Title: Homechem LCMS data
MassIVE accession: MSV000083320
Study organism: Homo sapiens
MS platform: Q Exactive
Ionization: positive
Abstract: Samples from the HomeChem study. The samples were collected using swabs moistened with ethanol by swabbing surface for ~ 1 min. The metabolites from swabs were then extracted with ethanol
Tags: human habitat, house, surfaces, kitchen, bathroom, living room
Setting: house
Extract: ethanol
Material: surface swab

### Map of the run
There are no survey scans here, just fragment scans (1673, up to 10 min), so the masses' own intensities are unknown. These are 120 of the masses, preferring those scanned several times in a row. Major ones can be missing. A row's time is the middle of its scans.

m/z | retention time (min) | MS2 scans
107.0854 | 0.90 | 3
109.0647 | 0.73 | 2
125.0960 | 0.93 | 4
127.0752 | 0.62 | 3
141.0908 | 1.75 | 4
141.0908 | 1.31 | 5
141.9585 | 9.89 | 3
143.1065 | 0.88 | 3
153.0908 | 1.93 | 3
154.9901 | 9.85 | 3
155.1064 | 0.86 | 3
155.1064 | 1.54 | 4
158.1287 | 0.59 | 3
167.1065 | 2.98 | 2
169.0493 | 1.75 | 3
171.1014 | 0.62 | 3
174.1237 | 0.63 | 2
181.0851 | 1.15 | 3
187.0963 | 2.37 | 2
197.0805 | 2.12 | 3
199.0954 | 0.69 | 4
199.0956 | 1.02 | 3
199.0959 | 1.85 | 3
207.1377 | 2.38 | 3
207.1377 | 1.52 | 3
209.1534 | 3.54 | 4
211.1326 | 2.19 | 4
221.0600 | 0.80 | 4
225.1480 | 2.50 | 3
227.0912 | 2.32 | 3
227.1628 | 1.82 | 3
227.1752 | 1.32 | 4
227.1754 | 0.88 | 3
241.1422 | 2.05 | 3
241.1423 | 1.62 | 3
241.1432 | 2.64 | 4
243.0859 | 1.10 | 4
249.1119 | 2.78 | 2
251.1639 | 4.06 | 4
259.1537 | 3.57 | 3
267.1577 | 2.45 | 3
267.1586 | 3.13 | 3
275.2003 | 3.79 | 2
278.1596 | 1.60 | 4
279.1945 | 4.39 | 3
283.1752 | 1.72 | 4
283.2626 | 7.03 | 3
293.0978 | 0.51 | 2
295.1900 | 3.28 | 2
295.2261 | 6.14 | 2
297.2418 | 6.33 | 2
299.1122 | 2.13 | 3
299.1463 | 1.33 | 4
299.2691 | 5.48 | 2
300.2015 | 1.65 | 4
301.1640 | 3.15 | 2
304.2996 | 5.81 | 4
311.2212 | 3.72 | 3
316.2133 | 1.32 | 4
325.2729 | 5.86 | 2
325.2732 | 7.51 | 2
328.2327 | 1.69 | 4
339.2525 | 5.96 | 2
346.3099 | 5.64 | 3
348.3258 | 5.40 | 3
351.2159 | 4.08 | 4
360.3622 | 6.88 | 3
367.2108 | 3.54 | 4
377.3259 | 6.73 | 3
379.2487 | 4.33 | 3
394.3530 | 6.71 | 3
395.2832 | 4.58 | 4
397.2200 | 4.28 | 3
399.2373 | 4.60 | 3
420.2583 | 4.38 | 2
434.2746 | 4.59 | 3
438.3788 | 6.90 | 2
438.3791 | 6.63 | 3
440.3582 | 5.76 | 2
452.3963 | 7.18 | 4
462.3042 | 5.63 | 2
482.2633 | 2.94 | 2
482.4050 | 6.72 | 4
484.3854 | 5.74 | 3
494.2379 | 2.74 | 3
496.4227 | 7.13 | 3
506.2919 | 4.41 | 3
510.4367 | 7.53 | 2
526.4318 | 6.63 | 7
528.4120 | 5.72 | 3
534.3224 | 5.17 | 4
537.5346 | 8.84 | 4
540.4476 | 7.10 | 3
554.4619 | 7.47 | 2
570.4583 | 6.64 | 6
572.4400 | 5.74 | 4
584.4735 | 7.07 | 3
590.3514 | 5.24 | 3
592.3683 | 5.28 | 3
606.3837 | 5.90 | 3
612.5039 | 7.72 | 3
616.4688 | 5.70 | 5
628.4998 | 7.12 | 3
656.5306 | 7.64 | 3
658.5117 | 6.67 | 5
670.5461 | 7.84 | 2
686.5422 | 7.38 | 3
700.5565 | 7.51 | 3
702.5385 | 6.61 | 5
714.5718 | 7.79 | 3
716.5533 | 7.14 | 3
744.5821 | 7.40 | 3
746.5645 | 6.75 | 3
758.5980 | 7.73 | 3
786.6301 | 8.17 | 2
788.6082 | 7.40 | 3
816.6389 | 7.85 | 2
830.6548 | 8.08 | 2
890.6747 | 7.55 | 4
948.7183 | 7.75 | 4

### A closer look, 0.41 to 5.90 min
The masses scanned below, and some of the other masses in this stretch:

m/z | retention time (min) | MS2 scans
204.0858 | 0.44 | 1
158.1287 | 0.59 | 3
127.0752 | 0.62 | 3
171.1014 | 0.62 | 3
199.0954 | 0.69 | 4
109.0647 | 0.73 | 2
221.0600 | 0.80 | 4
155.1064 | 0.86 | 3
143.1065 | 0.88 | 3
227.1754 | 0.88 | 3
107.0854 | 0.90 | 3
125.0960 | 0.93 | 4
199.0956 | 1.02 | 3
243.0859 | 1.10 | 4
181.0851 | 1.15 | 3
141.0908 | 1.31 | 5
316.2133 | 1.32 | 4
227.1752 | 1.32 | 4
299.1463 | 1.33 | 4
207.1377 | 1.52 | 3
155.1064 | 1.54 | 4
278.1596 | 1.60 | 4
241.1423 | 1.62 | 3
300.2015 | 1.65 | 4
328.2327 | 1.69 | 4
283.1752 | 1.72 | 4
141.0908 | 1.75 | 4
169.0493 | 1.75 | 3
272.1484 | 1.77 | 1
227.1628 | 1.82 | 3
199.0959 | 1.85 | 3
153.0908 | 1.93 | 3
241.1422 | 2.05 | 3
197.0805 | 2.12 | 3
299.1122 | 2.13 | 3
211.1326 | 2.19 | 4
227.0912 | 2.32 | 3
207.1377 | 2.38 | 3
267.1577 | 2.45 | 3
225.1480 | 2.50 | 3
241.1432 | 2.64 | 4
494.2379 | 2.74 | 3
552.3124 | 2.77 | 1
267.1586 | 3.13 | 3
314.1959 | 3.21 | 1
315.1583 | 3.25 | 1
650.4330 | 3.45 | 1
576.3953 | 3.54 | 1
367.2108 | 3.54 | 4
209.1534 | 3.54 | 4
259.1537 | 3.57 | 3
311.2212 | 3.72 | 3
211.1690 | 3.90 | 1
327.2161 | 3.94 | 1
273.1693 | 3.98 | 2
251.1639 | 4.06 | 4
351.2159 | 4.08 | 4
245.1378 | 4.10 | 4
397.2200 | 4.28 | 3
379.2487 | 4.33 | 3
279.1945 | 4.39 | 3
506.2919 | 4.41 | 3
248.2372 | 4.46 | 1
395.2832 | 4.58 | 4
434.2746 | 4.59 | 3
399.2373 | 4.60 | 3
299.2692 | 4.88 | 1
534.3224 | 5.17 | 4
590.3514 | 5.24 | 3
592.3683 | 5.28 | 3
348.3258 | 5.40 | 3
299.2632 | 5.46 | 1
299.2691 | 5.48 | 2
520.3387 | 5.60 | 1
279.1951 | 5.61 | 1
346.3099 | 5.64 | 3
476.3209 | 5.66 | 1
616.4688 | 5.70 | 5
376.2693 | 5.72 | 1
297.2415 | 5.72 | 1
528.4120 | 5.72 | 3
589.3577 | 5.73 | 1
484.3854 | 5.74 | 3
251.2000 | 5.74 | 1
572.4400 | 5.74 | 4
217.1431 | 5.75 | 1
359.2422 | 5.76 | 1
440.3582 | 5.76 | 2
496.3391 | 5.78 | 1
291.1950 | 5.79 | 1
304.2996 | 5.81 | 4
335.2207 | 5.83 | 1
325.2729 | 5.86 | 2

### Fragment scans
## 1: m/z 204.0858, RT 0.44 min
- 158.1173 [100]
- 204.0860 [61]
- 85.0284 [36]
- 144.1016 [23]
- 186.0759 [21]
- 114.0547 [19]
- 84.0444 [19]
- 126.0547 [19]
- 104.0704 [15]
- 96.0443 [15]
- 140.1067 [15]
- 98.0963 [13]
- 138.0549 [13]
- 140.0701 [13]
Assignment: Ion formula probably C8H14NO5+. This scan alone may not settle the call.
Peak assignments:
- 84.0444 C4H6NO+
- 85.0284 C4H5O2+
- 96.0443 C5H6NO+
- 98.0963 C6H12N+
- 104.0704 C4H10NO2+
- 114.0547 C5H8NO2+ (loss of C3H6O3)
- 126.0547 C6H8NO2+ (loss of C2H6O3)
- 138.0549 C7H8NO2+
- 140.0701 C7H10NO2+ (loss of CH2O2 + H2O)
- 186.0759 C8H12NO4+ (loss of H2O)
- 204.0860 C8H14NO5+ (precursor)

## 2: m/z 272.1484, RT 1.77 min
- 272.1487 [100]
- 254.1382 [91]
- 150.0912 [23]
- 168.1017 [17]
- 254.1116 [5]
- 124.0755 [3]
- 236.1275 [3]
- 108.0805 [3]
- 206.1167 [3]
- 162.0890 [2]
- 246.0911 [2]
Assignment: [M+H]+ of C13H21NO5; best candidate, uncertain: CC1(C)CC(=O)C(C=NC(CO)(CO)CO)=C(O)C1.
Candidates for C13H21NO5 [M+H]+, with the chance of each:
- CC1(C)CC(=O)C(C=NC(CO)(CO)CO)=C(O)C1, p=0.55
- none of these, p=0.45
Peak assignments:
- 150.0912 C9H12NO+
- 168.1017 C9H14NO2+
- 254.1382 C13H20NO4+ (loss of H2O)
- 272.1487 C13H22NO5+ (precursor)

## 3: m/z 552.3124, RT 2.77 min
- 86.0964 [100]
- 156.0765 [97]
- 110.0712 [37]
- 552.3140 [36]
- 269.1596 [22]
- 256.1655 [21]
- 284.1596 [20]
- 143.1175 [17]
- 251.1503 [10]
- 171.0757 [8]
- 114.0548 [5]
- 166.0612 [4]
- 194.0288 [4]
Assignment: The ion is C25H42N7O7+. Class: Polypeptides.
Peak assignments:
- 86.0964 C5H12N+
- 110.0712 C5H8N3+
- 114.0548 C5H8NO2+
- 143.1175 C7H15N2O+
- 156.0765 C6H10N3O2+
- 166.0612 C7H8N3O2+
- 171.0757 C7H11N2O3+
- 251.1503 C12H19N4O2+
- 256.1655 C12H22N3O3+
- 284.1596 C13H22N3O4+
- 552.3140 C25H42N7O7+ (precursor)

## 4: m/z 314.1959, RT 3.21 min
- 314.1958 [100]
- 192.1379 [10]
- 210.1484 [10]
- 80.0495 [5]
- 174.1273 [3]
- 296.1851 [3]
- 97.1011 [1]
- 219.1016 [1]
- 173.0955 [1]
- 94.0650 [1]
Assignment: Ion formula probably C16H28NO5+. This ion alone may not settle the call.
Peak assignments:
- 97.1011 C7H13+
- 192.1379 C12H18NO+
- 210.1484 C12H20NO2+
- 219.1016 C13H15O3+
- 296.1851 C16H26NO4+ (loss of H2O)
- 314.1958 C16H28NO5+ (precursor)

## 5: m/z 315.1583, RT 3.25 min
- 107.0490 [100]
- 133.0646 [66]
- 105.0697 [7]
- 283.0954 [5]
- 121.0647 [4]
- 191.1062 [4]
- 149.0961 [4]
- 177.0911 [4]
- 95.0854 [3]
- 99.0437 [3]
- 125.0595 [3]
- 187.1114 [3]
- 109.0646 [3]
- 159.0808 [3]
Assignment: Tentative: Platyphyllonol (C19H22O4, [M+H]+), O=C(CCc1ccc(O)cc1)CC(O)CCc1ccc(O)cc1, or a close isomer.
Peak assignments:
- 105.0697 C8H9+
- 107.0490 C7H7O+
- 121.0647 C8H9O+
- 133.0646 C9H9O+
- 159.0808 C11H11O+
- 191.1062 C12H15O2+

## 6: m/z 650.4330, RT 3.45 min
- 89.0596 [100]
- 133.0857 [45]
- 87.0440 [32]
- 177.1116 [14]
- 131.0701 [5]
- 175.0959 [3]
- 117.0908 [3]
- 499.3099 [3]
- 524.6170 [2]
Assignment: Ion C29H64NO14+, likely [M+NH4]+ of C29H60O14; structure open.
Peak assignments:
- 87.0440 C4H7O2+
- 89.0596 C4H9O2+
- 131.0701 C6H11O3+
- 133.0857 C6H13O3+
- 177.1116 C8H17O4+

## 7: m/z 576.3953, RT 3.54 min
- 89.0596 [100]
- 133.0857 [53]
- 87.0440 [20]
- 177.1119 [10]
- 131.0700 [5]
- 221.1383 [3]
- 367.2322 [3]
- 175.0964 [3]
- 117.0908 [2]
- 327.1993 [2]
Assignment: Ion C26H58NO12+, likely [M+NH4]+ of C26H54O12; structure open.
Candidates for C26H54O12 [M+NH4]+, with the chance of each:
- COCCOCCOCCOCCOCCOCCOCCOCCOCCOCCOCCOC(C)C, p=0.21
- CCCOCCOCCOCCOCCOCCOCCOCCOCCOCCOCCOCCOC, p=0.09
- CCCOCCOCCOCCOCC(COCCOCCOCCOC)OCCOCCOCCOC, p=0.04
- none of these, p=0.66
Peak assignments:
- 87.0440 C4H7O2+
- 89.0596 C4H9O2+
- 131.0700 C6H11O3+
- 133.0857 C6H13O3+
- 177.1119 C8H17O4+

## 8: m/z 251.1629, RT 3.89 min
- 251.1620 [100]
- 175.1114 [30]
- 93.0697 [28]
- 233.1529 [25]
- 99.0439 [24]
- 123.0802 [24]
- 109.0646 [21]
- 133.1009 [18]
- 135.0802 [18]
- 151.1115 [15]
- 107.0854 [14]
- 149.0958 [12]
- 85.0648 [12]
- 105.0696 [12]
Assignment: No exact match. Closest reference: Dihydroartemisinin, CC1CCC2C(C)C(O)OC3OC4(C)CCC1C32OO4 ([M+H-2H2O]+ 249.1485), shifted by +2.0157 (+H2). That gives C15H23O3+. The link is tentative.
Peak assignments:
- 85.0648 C5H9O+
- 93.0697 C7H9+
- 105.0696 C8H9+
- 107.0854 C8H11+
- 109.0646 C7H9O+
- 123.0802 C8H11O+
- 133.1009 C10H13+
- 135.0802 C9H11O+
- 149.0958 C10H13O+
- 151.1115 C10H15O+
- 175.1114 C12H15O+ (loss of C3H8O2)
- 233.1529 C15H21O2+ (loss of H2O)
- 251.1620 C15H23O3+ (precursor)

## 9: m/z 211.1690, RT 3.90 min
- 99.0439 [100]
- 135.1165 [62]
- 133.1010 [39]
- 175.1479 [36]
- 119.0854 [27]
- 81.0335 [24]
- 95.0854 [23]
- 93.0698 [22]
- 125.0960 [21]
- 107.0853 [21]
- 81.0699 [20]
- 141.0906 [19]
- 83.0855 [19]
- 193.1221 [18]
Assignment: Ion C13H23O2+, likely [M+H]+ of C13H22O2; structure open.
Peak assignments:
- 81.0335 C5H5O+
- 81.0699 C6H9+
- 83.0855 C6H11+
- 93.0698 C7H9+
- 95.0854 C7H11+
- 99.0439 C5H7O2+
- 107.0853 C8H11+
- 133.1010 C10H13+
- 135.1165 C10H15+ (loss of C3H8O2)
- 141.0906 C8H13O2+ (loss of C5H10)
- 175.1479 C13H19+ (loss of 2 H2O)

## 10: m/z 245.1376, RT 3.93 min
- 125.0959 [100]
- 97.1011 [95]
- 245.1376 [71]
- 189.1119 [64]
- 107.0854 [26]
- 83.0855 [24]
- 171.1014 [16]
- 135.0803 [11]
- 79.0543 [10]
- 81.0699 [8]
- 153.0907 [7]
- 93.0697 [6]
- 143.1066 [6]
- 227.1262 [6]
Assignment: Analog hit: Diethyl 2-methyl-3-oxosuccinate | CCOC(=O)C(=O)C(C)C(=O)OCC | [M+H]+ | delta +42.0470 | +C3H6. So [M+H]+ of C12H20O5. Treat the relationship as a lead only.
Peak assignments:
- 79.0543 C6H7+
- 81.0699 C6H9+
- 83.0855 C6H11+
- 93.0697 C7H9+
- 97.1011 C7H13+
- 107.0854 C8H11+
- 135.0803 C9H11O+
- 153.0907 C9H13O2+ (loss of C3H8O3)
- 171.1014 C9H15O3+ (loss of C3H6O2)
- 189.1119 C9H17O4+ (loss of C3H4O)
- 245.1376 C12H21O5+ (precursor)

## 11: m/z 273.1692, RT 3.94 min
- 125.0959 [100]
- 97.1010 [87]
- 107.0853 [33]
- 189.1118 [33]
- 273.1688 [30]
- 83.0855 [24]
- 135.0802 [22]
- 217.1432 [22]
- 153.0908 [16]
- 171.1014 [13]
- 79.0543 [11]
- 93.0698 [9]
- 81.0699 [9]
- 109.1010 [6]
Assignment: Ion C14H25O5+, likely [M+H]+ of C14H24O5; structure open.
Peak assignments:
- 79.0543 C6H7+
- 81.0699 C6H9+
- 83.0855 C6H11+
- 93.0698 C7H9+
- 97.1010 C7H13+
- 107.0853 C8H11+
- 109.1010 C8H13+
- 135.0802 C9H11O+
- 153.0908 C9H13O2+
- 171.1014 C9H15O3+
- 189.1118 C9H17O4+ (loss of C5H8O)
- 217.1432 C11H21O4+ (loss of C3H4O)
- 273.1688 C14H25O5+ (precursor)

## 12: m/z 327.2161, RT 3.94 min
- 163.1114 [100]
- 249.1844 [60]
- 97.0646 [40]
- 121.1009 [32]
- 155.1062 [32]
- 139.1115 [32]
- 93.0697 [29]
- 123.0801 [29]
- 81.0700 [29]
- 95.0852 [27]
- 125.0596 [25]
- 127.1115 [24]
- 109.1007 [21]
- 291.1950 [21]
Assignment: The ion is C18H31O5+.
Peak assignments:
- 81.0700 C6H9+
- 93.0697 C7H9+
- 95.0852 C7H11+
- 97.0646 C6H9O+
- 109.1007 C8H13+
- 121.1009 C9H13+
- 123.0801 C8H11O+
- 125.0596 C7H9O2+
- 127.1115 C8H15O+
- 139.1115 C9H15O+
- 155.1062 C9H15O2+
- 163.1114 C11H15O+
- 249.1844 C16H25O2+ (loss of C2H6O3)
- 291.1950 C18H27O3+ (loss of 2 H2O)

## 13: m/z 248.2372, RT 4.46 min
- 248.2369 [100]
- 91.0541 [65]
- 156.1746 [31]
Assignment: The ion is C17H30N+. Class: Benzene and substituted derivatives.
Peak assignments:
- 91.0541 C7H7+
- 156.1746 C10H22N+ (loss of C7H8)
- 248.2369 C17H30N+ (precursor)

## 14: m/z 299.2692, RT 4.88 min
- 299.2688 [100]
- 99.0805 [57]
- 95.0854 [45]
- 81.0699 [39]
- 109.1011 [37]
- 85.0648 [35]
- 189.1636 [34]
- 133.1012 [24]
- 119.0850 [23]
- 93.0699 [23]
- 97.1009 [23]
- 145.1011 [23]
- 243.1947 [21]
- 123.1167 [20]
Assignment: Ranked ion formulas (unconfirmed): C17H35N2O2+ 0.62. The first would be C17H34N2O2 as [M+H]+. Assuming C17H35N2O2+: fragment formulas: 189.1636 C14H21+, 145.1011 C11H13+, 133.1012 C10H13+, 123.1167 C9H15+, 119.0850 C9H11+, 109.1011 C8H13+, 99.0805 C6H11O+, 97.1009 C7H13+, 95.0854 C7H11+, 93.0699 C7H9+, 85.0648 C5H9O+, 81.0699 C6H9+.

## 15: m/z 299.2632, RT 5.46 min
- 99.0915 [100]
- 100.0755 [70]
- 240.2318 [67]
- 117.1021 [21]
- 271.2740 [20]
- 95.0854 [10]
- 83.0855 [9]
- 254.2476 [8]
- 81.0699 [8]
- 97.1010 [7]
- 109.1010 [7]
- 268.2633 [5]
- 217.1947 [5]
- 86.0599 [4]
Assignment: Low-mass fragments fit 99.0915 C5H11N2+, 97.1010 C7H13+, 95.0854 C7H11+, 83.0855 C6H11+, 81.0699 C6H9+.

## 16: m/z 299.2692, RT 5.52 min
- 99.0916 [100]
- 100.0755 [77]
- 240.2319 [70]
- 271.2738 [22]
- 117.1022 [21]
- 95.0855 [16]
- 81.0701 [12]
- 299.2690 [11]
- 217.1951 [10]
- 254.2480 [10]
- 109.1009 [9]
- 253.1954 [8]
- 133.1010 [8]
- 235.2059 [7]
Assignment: Ion C17H35N2O2+, likely [M+H]+ of C17H34N2O2; structure open.
Peak assignments:
- 81.0701 C6H9+
- 95.0855 C7H11+
- 99.0916 C5H11N2+
- 100.0755 C5H10NO+
- 109.1009 C8H13+
- 117.1022 C5H13N2O+
- 133.1010 C10H13+
- 217.1951 C16H25+
- 235.2059 C16H27O+
- 240.2319 C15H30NO+ (loss of C2H5NO)
- 254.2480 C16H32NO+ (loss of CH3NO)
- 271.2738 C16H35N2O+ (loss of CO)
- 299.2690 C17H35N2O2+ (precursor)

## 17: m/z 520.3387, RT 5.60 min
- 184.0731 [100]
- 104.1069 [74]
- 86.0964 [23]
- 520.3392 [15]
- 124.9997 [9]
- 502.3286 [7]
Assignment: Lipid: LPC 18:2 (C26H50NO7P, [M+H]+). Double-bond position and branching are not determined.
Peak assignments:
- 86.0964 C5H12N+
- 104.1069 C5H14NO+
- 124.9997 C2H6O4P+
- 184.0731 C5H15NO4P+
- 502.3286 C26H49NO6P+ (loss of H2O)
- 520.3392 C26H51NO7P+ (precursor)

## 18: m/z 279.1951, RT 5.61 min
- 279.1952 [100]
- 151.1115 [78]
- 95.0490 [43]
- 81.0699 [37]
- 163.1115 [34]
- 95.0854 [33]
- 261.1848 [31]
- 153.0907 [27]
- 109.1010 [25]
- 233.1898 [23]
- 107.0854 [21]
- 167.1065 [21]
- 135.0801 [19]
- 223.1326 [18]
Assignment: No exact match. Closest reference: FA 18:3;O2 ([M+H-H2O]+ 293.2111), shifted by -14.0157 (-CH2). Ion formula C17H27O3+. The scaffold is a hypothesis.
Peak assignments:
- 81.0699 C6H9+
- 95.0490 C6H7O+
- 95.0854 C7H11+
- 107.0854 C8H11+
- 109.1010 C8H13+
- 135.0801 C9H11O+
- 151.1115 C10H15O+
- 153.0907 C9H13O2+
- 163.1115 C11H15O+
- 223.1326 C13H19O3+ (loss of C4H8)
- 261.1848 C17H25O2+ (loss of H2O)
- 279.1952 C17H27O3+ (precursor)

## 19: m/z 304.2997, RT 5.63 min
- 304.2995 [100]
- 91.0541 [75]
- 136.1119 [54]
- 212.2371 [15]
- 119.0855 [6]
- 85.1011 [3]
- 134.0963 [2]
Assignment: The ion is C21H38N+. Class: Benzene and substituted derivatives.
Peak assignments:
- 85.1011 C6H13+
- 91.0541 C7H7+
- 119.0855 C9H11+
- 136.1119 C9H14N+
- 212.2371 C14H30N+ (loss of C7H8)
- 304.2995 C21H38N+ (precursor)

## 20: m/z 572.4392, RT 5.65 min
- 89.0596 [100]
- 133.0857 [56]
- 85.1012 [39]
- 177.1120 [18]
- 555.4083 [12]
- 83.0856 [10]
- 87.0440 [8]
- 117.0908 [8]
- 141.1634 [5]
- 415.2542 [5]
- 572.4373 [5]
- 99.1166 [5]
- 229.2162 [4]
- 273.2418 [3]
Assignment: Ion C28H62NO10+, likely [M+NH4]+ of C28H58O10; structure open.
Candidates for C28H58O10 [M+NH4]+, with the chance of each:
- CCCCCCCCCCOCCOCCOCCOCCOCCOCCOCCOCCOCCO, p=0.46
- CC(C)CCCCCCCOCCOCCOCCOCCOCCOCCOCCOCCOCCO, p=0.05
- none of these, p=0.49
Peak assignments:
- 83.0856 C6H11+
- 85.1012 C6H13+
- 87.0440 C4H7O2+
- 89.0596 C4H9O2+
- 99.1166 C7H15+
- 117.0908 C6H13O2+
- 133.0857 C6H13O3+
- 141.1634 C10H21+
- 177.1120 C8H17O4+
- 415.2542 C18H39O10+
- 555.4083 C28H59O10+ (loss of NH3)
- 572.4373 C28H62NO10+ (precursor)

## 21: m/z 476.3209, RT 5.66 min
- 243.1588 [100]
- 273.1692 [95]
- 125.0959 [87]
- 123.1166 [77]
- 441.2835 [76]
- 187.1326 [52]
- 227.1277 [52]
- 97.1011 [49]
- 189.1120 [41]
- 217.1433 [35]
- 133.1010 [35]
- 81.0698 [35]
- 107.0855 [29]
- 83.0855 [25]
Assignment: Ion C24H46NO8+, likely [M+NH4]+ of C24H42O8; structure open.
Peak assignments:
- 81.0698 C6H9+
- 83.0855 C6H11+
- 97.1011 C7H13+
- 107.0855 C8H11+
- 123.1166 C9H15+
- 133.1010 C10H13+
- 187.1326 C10H19O3+
- 189.1120 C9H17O4+
- 217.1433 C11H21O4+
- 227.1277 C12H19O4+
- 243.1588 C13H23O4+
- 273.1692 C14H25O5+
- 441.2835 C24H41O7+ (loss of H2O + NH3)

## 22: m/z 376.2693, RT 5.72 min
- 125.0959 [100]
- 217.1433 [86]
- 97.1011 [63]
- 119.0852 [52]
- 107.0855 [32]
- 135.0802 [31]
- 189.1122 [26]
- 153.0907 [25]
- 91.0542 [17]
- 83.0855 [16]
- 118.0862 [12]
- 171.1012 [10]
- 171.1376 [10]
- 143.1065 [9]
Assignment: Ion formula probably C19H38NO6+.
Peak assignments:
- 83.0855 C6H11+
- 91.0542 C7H7+
- 97.1011 C7H13+
- 107.0855 C8H11+
- 119.0852 C9H11+
- 135.0802 C9H11O+
- 143.1065 C8H15O2+
- 153.0907 C9H13O2+
- 171.1012 C9H15O3+
- 171.1376 C10H19O2+
- 189.1122 C9H17O4+
- 217.1433 C11H21O4+

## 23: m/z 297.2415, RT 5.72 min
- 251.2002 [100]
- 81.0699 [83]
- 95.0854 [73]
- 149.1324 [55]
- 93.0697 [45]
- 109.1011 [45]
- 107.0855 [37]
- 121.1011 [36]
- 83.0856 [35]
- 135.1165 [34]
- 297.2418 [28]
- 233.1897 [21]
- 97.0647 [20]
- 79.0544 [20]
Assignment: The ion is C18H33O3+.
Peak assignments:
- 79.0544 C6H7+
- 81.0699 C6H9+
- 83.0856 C6H11+
- 93.0697 C7H9+
- 95.0854 C7H11+
- 97.0647 C6H9O+
- 107.0855 C8H11+
- 109.1011 C8H13+
- 121.1011 C9H13+
- 135.1165 C10H15+
- 149.1324 C11H17+
- 233.1897 C16H25O+
- 251.2002 C16H27O2+ (loss of C2H6O)
- 297.2418 C18H33O3+ (precursor)

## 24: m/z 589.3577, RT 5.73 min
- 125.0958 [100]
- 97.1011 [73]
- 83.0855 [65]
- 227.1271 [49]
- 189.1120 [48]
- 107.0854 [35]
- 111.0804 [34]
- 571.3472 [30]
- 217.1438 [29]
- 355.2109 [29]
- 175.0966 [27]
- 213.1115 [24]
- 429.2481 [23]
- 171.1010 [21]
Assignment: Ion C30H53O11+, likely [M+H]+ of C30H52O11; structure open.
Peak assignments:
- 83.0855 C6H11+
- 97.1011 C7H13+
- 107.0854 C8H11+
- 111.0804 C7H11O+
- 171.1010 C9H15O3+
- 175.0966 C8H15O4+
- 189.1120 C9H17O4+
- 213.1115 C11H17O4+
- 217.1438 C11H21O4+
- 227.1271 C12H19O4+
- 355.2109 C19H31O6+
- 429.2481 C22H37O8+
- 571.3472 C30H51O10+ (loss of H2O)

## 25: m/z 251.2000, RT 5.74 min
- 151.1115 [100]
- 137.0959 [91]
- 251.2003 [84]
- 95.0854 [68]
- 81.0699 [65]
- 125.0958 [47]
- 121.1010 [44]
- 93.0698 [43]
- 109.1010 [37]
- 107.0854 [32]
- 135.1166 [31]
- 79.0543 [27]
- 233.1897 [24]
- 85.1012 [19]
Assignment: The ion is C16H27O2+.
Peak assignments:
- 79.0543 C6H7+
- 81.0699 C6H9+
- 85.1012 C6H13+
- 93.0698 C7H9+
- 95.0854 C7H11+
- 107.0854 C8H11+
- 109.1010 C8H13+
- 121.1010 C9H13+
- 135.1166 C10H15+
- 137.0959 C9H13O+
- 151.1115 C10H15O+
- 233.1897 C16H25O+ (loss of H2O)
- 251.2003 C16H27O2+ (precursor)

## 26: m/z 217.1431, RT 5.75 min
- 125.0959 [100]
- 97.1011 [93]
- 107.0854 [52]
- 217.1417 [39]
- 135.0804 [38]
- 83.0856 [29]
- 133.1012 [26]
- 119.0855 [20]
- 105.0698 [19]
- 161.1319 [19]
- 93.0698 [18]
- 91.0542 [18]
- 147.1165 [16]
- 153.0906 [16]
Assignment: The ion is C11H21O4+. May be an in-source fragment.
Peak assignments:
- 83.0856 C6H11+
- 91.0542 C7H7+
- 93.0698 C7H9+
- 97.1011 C7H13+
- 105.0698 C8H9+
- 107.0854 C8H11+
- 119.0855 C9H11+
- 133.1012 C10H13+
- 135.0804 C9H11O+
- 153.0906 C9H13O2+
- 217.1417 C11H21O4+ (precursor)

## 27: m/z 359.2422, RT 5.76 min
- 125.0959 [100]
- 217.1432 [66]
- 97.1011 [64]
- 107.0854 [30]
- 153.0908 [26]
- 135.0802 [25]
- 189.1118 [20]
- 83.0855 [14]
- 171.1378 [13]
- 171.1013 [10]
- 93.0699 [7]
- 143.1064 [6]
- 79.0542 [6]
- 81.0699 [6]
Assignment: Ion C19H35O6+, likely [M+H]+ of C19H34O6; structure open.
Candidates for C19H34O6 [M+H]+, with the chance of each:
- CCOC(=O)CCCCCCCC(=O)OCCCCCCCC(=O)O (in silico), p=0.15
- CCOC(=O)CCCCCCCOC(=O)CCCCCCCC(=O)O (in silico), p=0.04
- none of these, p=0.81
Peak assignments:
- 79.0542 C6H7+
- 81.0699 C6H9+
- 83.0855 C6H11+
- 93.0699 C7H9+
- 97.1011 C7H13+
- 107.0854 C8H11+
- 135.0802 C9H11O+
- 143.1064 C8H15O2+
- 153.0908 C9H13O2+
- 171.1013 C9H15O3+
- 171.1378 C10H19O2+
- 189.1118 C9H17O4+
- 217.1432 C11H21O4+

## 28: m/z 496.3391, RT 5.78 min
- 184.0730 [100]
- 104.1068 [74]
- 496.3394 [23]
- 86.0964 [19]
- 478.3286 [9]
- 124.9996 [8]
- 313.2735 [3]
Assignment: Level 3: LPC 16:0 | C24H50NO7P | [M+H]+.
Peak assignments:
- 86.0964 C5H12N+
- 104.1068 C5H14NO+
- 124.9996 C2H6O4P+
- 184.0730 C5H15NO4P+
- 478.3286 C24H49NO6P+ (loss of H2O)
- 496.3394 C24H51NO7P+ (precursor)

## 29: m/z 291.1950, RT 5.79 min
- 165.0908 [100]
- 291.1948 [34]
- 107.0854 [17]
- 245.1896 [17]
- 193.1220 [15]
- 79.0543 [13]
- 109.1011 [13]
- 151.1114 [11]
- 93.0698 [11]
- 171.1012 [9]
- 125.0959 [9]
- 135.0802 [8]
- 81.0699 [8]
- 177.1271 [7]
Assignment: The ion is C18H27O3+.
Peak assignments:
- 79.0543 C6H7+
- 81.0699 C6H9+
- 93.0698 C7H9+
- 107.0854 C8H11+
- 109.1011 C8H13+
- 135.0802 C9H11O+
- 151.1114 C10H15O+
- 165.0908 C10H13O2+
- 171.1012 C9H15O3+
- 177.1271 C12H17O+
- 193.1220 C12H17O2+ (loss of C6H10O)
- 245.1896 C17H25O+ (loss of CH2O2)
- 291.1948 C18H27O3+ (precursor)

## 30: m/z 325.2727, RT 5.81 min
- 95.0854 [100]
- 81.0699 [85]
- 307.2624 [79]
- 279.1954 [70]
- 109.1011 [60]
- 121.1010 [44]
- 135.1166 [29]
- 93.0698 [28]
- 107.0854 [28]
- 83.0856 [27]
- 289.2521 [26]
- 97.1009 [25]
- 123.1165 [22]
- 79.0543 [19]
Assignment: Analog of FA 20:2; mass difference +15.9949, +O. That gives C20H36O3 ([M+H]+). Most simply an extra oxygen (hydroxylated or oxidized form), position undetermined. The formula is firmer than the structure.
Peak assignments:
- 79.0543 C6H7+
- 81.0699 C6H9+
- 83.0856 C6H11+
- 93.0698 C7H9+
- 95.0854 C7H11+
- 97.1009 C7H13+
- 107.0854 C8H11+
- 109.1011 C8H13+
- 121.1010 C9H13+
- 123.1165 C9H15+
- 135.1166 C10H15+
- 289.2521 C20H33O+ (loss of 2 H2O)
- 307.2624 C20H35O2+ (loss of H2O)

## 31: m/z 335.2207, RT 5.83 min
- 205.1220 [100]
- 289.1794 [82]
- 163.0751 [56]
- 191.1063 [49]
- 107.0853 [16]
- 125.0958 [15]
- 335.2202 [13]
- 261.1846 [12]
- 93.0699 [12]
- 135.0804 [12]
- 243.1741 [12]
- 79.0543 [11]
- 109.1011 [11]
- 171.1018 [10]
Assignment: The ion is C20H31O4+.
Peak assignments:
- 79.0543 C6H7+
- 93.0699 C7H9+
- 107.0853 C8H11+
- 109.1011 C8H13+
- 135.0804 C9H11O+
- 163.0751 C10H11O2+
- 171.1018 C9H15O3+
- 191.1063 C12H15O2+
- 205.1220 C13H17O2+
- 243.1741 C17H23O+ (loss of C3H8O3)
- 261.1846 C17H25O2+ (loss of C3H6O2)
- 289.1794 C18H25O3+ (loss of C2H6O)
- 335.2202 C20H31O4+ (precursor)

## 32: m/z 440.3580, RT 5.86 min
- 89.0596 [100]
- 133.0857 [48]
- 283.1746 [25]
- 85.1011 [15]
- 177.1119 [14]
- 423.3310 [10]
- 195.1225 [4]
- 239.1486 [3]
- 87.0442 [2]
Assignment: Ion C22H50NO7+, likely [M+NH4]+ of C22H46O7; structure open. Class: Organooxygen compounds.
Candidates for C22H46O7 [M+NH4]+, with the chance of each:
- CCCCCCCCCCOCCOCCOCCOCCOCCOCCO, p=0.45
- CC(C)CCCCCCCOCCOCCOCCOCCOCCOCCO, p=0.06
- none of these, p=0.49
Peak assignments:
- 85.1011 C6H13+
- 89.0596 C4H9O2+
- 133.0857 C6H13O3+
- 177.1119 C8H17O4+
- 283.1746 C12H27O7+
- 423.3310 C22H47O7+ (loss of NH3)

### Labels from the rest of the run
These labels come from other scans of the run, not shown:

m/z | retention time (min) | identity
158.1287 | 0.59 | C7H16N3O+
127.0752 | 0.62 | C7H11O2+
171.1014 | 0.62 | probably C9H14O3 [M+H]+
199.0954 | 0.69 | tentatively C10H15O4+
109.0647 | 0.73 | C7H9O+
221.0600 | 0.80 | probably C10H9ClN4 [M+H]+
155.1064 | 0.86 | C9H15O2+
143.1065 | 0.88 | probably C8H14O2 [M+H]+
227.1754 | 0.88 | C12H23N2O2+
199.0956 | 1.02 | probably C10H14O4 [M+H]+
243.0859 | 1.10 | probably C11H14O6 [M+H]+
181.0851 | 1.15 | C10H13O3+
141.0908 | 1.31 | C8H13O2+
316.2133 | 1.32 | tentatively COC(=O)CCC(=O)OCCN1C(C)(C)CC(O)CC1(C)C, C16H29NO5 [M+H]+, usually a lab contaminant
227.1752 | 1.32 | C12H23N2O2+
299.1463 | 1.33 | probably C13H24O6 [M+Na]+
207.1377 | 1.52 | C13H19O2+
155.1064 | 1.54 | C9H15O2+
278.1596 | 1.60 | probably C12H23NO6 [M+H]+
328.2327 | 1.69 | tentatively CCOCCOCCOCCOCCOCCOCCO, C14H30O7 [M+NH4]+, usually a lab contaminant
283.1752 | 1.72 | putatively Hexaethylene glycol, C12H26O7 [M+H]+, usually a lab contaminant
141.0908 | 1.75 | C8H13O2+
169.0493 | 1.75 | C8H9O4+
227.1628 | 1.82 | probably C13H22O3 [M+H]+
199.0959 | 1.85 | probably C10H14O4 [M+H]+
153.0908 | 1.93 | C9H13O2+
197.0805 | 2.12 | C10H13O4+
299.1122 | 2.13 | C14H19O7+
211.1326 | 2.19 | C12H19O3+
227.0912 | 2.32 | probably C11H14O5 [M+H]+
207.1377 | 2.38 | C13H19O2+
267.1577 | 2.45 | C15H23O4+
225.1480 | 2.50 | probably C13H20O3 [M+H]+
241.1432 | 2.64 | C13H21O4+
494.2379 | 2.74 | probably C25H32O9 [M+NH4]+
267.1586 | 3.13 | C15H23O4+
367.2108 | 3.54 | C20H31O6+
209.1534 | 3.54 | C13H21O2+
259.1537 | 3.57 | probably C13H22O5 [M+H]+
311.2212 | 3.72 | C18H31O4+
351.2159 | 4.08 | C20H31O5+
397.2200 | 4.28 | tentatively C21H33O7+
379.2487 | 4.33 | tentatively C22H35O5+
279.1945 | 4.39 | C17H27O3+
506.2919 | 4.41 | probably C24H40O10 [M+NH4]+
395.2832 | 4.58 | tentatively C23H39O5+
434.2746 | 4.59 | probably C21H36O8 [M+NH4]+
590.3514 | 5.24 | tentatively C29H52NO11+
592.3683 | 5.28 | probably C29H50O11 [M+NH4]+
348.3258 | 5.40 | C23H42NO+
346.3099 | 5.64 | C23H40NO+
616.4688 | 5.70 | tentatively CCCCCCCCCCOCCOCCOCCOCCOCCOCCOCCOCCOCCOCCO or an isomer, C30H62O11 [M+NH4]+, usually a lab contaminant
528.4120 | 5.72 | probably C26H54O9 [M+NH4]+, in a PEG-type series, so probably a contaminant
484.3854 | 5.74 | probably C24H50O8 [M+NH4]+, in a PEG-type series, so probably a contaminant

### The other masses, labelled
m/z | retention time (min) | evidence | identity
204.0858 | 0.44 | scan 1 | tentatively C8H14NO5+
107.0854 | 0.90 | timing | probably [M+H-2H2O]+ of the molecule that gives 143.1065 (C8H14O2)
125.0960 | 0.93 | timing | probably [M+H-H2O]+ of the molecule that gives 143.1065 (C8H14O2)
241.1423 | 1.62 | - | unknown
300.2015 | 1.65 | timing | probably [M+NH4]+ of the molecule that gives 283.1752 (putatively Hexaethylene glycol), usually a lab contaminant
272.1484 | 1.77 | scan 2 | tentatively CC1(C)CC(=O)C(C=NC(CO)(CO)CO)=C(O)C1, C13H21NO5 [M+H]+
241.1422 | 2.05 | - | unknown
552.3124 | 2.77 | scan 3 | C25H42N7O7+
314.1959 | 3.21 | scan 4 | tentatively C16H28NO5+
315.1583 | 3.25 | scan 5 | tentatively Platyphyllonol or an isomer, C19H22O4 [M+H]+
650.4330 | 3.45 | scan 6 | probably C29H60O14 [M+NH4]+, in a PEG-type series, so probably a contaminant
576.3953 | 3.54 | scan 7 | probably C26H54O12 [M+NH4]+, in a PEG-type series, so probably a contaminant
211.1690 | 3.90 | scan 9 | probably C13H22O2 [M+H]+
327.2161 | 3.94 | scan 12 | C18H31O5+
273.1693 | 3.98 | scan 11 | probably C14H24O5 [M+H]+
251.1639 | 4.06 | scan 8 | C15H23O3+
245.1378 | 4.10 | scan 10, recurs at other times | probably C12H20O5 [M+H]+ (perhaps background, or a peak's tail)
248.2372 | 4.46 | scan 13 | C17H30N+
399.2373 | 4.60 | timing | probably [M+H-H2O]+ of the molecule that gives 434.2746 (C21H36O8)
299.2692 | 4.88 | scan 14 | unknown
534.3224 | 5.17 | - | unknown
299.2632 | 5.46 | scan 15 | unknown
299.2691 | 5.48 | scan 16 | probably C17H34N2O2 [M+H]+
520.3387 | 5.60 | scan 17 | LPC 18:2, C26H50NO7P [M+H]+
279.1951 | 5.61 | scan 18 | C17H27O3+
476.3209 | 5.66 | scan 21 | probably C24H42O8 [M+NH4]+
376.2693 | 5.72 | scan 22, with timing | probably [M+NH4]+ of the molecule that gives 359.2422 (C19H34O6)
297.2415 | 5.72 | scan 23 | C18H33O3+
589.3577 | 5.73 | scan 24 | probably C30H52O11 [M+H]+
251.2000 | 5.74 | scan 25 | C16H27O2+
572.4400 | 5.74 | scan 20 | probably C28H58O10 [M+NH4]+, in a PEG-type series, so probably a contaminant
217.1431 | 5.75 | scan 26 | C11H21O4+
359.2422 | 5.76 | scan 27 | probably C19H34O6 [M+H]+
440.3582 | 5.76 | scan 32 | probably C22H46O7 [M+NH4]+, in a PEG-type series, so probably a contaminant
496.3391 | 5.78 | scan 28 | LPC 16:0, C24H50NO7P [M+H]+
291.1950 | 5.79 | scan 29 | C18H27O3+
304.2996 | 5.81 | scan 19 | C21H38N+
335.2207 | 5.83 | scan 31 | C20H31O4+
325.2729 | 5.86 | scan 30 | probably C20H36O3 [M+H]+

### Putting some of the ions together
- At 0.88 min, 3 masses probably come from one molecule, C8H14O2: 143.1065 [M+H]+, 125.0960 [M+H-H2O]+ and 107.0854 [M+H-2H2O]+.
- At 1.72 min, 2 masses probably come from one molecule, putatively Hexaethylene glycol (C12H26O7), usually a lab contaminant: 283.1752 [M+H]+ and 300.2015 [M+NH4]+.
- At 4.59 min, 2 masses probably come from one molecule, C21H36O8: 434.2746 [M+NH4]+ and 399.2373 [M+H-H2O]+.
- At 5.76 min, 2 masses probably come from one molecule, C19H34O6: 359.2422 [M+H]+ and 376.2693 [M+NH4]+.